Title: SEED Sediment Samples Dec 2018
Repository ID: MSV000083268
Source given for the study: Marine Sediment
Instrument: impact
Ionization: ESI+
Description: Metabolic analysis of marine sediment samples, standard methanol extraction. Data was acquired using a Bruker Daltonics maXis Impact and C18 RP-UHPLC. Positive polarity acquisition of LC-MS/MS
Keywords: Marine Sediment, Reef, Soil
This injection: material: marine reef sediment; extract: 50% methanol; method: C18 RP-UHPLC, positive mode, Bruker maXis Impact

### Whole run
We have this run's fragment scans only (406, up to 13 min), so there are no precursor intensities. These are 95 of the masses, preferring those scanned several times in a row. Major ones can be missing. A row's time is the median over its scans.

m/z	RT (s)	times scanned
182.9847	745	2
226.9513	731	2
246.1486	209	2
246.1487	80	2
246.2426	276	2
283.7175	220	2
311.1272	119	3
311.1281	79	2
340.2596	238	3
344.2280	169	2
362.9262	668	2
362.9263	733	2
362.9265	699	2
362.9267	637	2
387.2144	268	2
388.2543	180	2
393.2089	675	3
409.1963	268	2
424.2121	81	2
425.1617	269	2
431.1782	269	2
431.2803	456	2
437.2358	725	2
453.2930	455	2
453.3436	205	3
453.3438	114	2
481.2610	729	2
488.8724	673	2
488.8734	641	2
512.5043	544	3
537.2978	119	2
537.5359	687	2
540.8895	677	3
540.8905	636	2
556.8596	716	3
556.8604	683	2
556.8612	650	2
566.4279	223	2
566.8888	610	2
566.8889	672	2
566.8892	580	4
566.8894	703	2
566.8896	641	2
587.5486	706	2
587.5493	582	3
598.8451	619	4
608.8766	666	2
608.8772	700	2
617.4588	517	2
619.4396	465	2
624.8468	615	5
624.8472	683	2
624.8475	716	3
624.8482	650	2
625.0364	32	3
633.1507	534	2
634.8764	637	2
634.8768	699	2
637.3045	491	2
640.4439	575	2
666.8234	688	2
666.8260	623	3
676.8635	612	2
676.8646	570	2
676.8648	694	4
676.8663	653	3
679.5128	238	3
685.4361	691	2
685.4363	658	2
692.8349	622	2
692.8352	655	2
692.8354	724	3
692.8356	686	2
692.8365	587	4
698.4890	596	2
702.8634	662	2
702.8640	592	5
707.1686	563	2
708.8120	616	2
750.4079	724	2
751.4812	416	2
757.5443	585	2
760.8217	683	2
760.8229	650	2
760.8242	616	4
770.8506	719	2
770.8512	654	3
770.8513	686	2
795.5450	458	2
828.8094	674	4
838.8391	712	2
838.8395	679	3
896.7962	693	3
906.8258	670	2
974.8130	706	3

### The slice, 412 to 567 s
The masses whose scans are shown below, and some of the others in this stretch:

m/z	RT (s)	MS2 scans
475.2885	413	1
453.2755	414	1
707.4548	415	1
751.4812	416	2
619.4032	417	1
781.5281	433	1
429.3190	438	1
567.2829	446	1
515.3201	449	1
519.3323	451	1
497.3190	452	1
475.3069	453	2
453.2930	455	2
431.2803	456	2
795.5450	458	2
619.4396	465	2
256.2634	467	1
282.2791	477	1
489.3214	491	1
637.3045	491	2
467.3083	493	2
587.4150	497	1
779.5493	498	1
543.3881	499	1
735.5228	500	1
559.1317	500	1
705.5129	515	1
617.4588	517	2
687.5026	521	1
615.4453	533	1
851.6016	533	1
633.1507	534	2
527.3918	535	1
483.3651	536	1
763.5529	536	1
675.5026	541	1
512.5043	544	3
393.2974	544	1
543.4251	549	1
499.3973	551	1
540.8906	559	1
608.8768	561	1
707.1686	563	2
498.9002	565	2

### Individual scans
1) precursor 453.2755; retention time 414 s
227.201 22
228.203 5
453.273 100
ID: [M+H]+ of C27H36N2O4; best candidate, uncertain: Repaglinide, CCOc1cc(CC(=O)NC(CC(C)C)c2ccccc2N2CCCCC2)ccc1C(=O)O. A better scan would help confirm this. Estimated probability 0.56.
Peaks: 227.201: C14H27O2+; 453.273: C27H37N2O4+ (precursor)
Possible structures for C27H36N2O4 [M+H]+ (probability): Repaglinide, CCOc1cc(CC(=O)NC(CC(C)C)c2ccccc2N2CCCCC2)ccc1C(=O)O 0.56; other 0.44

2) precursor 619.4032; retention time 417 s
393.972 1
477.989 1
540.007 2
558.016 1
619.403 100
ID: Ion formula probably C30H60NaO11+. A better scan would help confirm this.

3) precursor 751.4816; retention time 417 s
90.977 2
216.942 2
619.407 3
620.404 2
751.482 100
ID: Ion formula probably C36H72NaO14+. A better scan would help confirm this.

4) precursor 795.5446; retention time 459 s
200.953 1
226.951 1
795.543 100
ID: Ion formula probably C39H80NaO14+. This ion alone may not settle the call.

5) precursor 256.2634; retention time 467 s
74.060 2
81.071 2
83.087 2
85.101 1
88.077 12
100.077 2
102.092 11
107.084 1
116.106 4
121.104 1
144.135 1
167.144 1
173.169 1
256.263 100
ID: Ion formula C16H34NO+; adduct and structure open. A better scan would help confirm this.

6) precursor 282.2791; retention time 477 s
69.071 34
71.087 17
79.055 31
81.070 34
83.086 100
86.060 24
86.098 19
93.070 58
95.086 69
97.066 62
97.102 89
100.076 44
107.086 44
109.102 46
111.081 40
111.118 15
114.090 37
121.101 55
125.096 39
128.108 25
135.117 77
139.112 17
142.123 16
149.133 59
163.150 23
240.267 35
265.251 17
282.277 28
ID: Tentatively the lipid FA 18:1 amide (C18H35NO, [M+H]+). Estimated probability 0.51.
Peaks: 81.070: C6H9+; 83.086: C6H11+; 86.060: C4H8NO+; 93.070: C7H9+; 95.086: C7H11+; 97.102: C7H13+; 100.076: C5H10NO+; 107.086: C8H11+; 109.102: C8H13+; 111.081: C7H11O+; 111.118: C8H15+; 114.090: C6H12NO+; 121.101: C9H13+; 125.096: C8H13O+; 128.108: C7H14NO+; 135.117: C10H15+; 139.112: C9H15O+; 142.123: C8H16NO+; 149.133: C11H17+; 282.277: C18H36NO+ (precursor)

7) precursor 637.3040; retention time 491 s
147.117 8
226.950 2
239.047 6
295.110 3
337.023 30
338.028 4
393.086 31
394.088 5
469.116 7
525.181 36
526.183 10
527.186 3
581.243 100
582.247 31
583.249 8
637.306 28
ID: Ion formula probably C33H51O8P2+. Estimated probability 0.58.
Peaks: 147.117: C11H15+; 239.047: C11H12O4P+; 337.023: C11H15O8P2+; 393.086: C15H23O8P2+; 469.116: C21H27O8P2+; 525.181: C25H35O8P2+; 581.243: C29H43O8P2+ loss of C4H8; 637.306: C33H51O8P2+ (precursor)
Possible structures for C33H50O8P2 [M+H]+ (probability): CC(C)(C)c1ccc(OP2(=O)OCC3(CO2)COP(=O)(Oc2ccc(C(C)(C)C)cc2C(C)(C)C)OC3)c(C(C)(C)C)c1 0.47; other 0.53

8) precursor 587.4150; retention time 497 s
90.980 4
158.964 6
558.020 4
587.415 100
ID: Ion formula probably C30H60NaO9+. This ion alone may not settle the call.

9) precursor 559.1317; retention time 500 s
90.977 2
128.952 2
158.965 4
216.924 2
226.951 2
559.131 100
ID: Likely siloxane background ion. A better scan would help confirm this. Estimated probability 0.93.

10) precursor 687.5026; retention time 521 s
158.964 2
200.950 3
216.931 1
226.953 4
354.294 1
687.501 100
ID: Likely inorganic or metal-containing ion. Estimated probability 0.65.

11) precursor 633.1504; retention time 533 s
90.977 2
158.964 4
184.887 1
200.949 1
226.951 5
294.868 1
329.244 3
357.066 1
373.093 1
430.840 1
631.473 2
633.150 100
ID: Ion formula probably C33H31Cl2N4O3S+. A better scan would help confirm this. Estimated probability 0.62.
Possible structures for C33H30Cl2N4O3S [M+H]+ (probability): Cc1cc(C)c(C2C(C#N)=C(N)N(c3ccc(Cl)c([N+](=O)[O-])c3)C3=C2C(=O)CC(C)(C)C3)cc1CSc1ccc(Cl)cc1 0.07; Cc1cc(CSc2ccc(Cl)cc2)c(C)c(C2C(C#N)=C(N)N(c3cc([N+](=O)[O-])ccc3Cl)C3=C2C(=O)CC(C)(C)C3)c1 0.04; Cc1cc(C)c(C2C(C#N)=C(N)N(c3cc([N+](=O)[O-])ccc3Cl)C3=C2C(=O)CC(C)(C)C3)cc1CSc1ccc(Cl)cc1 0.03; Cc1cc(C)c(C2C(C#N)=C(N)N(c3ccc(Cl)cc3[N+](=O)[O-])C3=C2C(=O)CC(C)(C)C3)cc1CSc1ccc(Cl)cc1 0.03; other 0.83

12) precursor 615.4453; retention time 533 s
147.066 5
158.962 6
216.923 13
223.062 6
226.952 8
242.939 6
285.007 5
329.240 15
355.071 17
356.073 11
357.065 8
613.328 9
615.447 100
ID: Likely siloxane background ion. A better scan would help confirm this. Estimated probability 0.93.

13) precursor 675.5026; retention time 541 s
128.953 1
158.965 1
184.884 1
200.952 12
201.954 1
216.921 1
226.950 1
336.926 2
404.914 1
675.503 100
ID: Likely inorganic or metal-containing ion. Estimated probability 0.80.

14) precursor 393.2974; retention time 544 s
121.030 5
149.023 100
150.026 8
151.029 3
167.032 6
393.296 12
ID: C22H42NaO4+; most likely C22H42O4 as [M+Na]+. No structure assigned.

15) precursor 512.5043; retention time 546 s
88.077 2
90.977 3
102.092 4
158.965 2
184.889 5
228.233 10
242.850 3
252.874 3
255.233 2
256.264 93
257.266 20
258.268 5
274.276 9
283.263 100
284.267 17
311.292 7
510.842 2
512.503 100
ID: Ion formula C32H66NO3+; adduct and structure open. A better scan would help confirm this. Estimated probability 0.96.
Peaks: 256.264: C16H34NO+; 283.263: C18H35O2+; 512.503: C32H66NO3+ (precursor)

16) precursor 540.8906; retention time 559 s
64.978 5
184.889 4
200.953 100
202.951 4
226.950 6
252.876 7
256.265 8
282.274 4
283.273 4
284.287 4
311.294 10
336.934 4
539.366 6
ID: Likely inorganic or metal-containing ion. Estimated probability 0.80.

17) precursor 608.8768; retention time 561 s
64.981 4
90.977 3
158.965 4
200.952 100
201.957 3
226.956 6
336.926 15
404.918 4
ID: Likely inorganic or metal-containing ion. Estimated probability 0.80.

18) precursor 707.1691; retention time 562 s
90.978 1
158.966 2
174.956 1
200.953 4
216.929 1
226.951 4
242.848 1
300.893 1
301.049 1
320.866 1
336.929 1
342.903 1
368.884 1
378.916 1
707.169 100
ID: Likely siloxane background ion. A better scan would help confirm this. Estimated probability 0.93.

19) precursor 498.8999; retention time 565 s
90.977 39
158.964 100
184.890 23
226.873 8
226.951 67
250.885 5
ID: Likely salt cluster ion. Estimated probability 0.96.

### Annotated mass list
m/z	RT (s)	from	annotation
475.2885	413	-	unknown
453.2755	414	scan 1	tentatively Repaglinide, C27H36N2O4 [M+H]+
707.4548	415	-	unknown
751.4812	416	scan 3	tentatively C36H72NaO14+
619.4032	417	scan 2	tentatively C30H60NaO11+
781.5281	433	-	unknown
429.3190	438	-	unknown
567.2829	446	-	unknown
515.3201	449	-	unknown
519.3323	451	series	probably an ethoxylated polymer, one of a series with steps of C2H4O
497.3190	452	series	probably an ethoxylated polymer, one of a series with steps of C2H4O
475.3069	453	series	probably an ethoxylated polymer, one of a series with steps of C2H4O
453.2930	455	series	probably an ethoxylated polymer, one of a series with steps of C2H4O
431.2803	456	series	probably an ethoxylated polymer, one of a series with steps of C2H4O
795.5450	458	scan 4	tentatively C39H80NaO14+
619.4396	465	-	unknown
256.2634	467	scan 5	probably C16H34NO+
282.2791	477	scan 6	tentatively FA 18:1 amide, C18H35NO [M+H]+, usually a lab contaminant
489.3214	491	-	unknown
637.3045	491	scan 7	tentatively C33H51O8P2+
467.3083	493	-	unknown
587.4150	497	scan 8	tentatively C30H60NaO9+
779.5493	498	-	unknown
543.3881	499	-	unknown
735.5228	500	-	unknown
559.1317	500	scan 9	probably a siloxane background ion
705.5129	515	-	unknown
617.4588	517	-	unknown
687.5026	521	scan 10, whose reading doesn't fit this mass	unknown
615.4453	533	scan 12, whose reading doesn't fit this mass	unknown
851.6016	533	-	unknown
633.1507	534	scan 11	tentatively C33H31Cl2N4O3S+
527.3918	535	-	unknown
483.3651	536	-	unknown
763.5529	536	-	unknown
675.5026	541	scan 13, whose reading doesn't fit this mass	unknown
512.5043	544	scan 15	probably C32H66NO3+
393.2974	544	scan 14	probably C22H42O4 [M+Na]+
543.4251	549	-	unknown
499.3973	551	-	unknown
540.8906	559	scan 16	probably an inorganic or metal-containing ion
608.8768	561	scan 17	probably an inorganic or metal-containing ion
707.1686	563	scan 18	probably a siloxane background ion
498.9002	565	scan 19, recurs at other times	probably a salt cluster ion (perhaps background, or a peak's tail)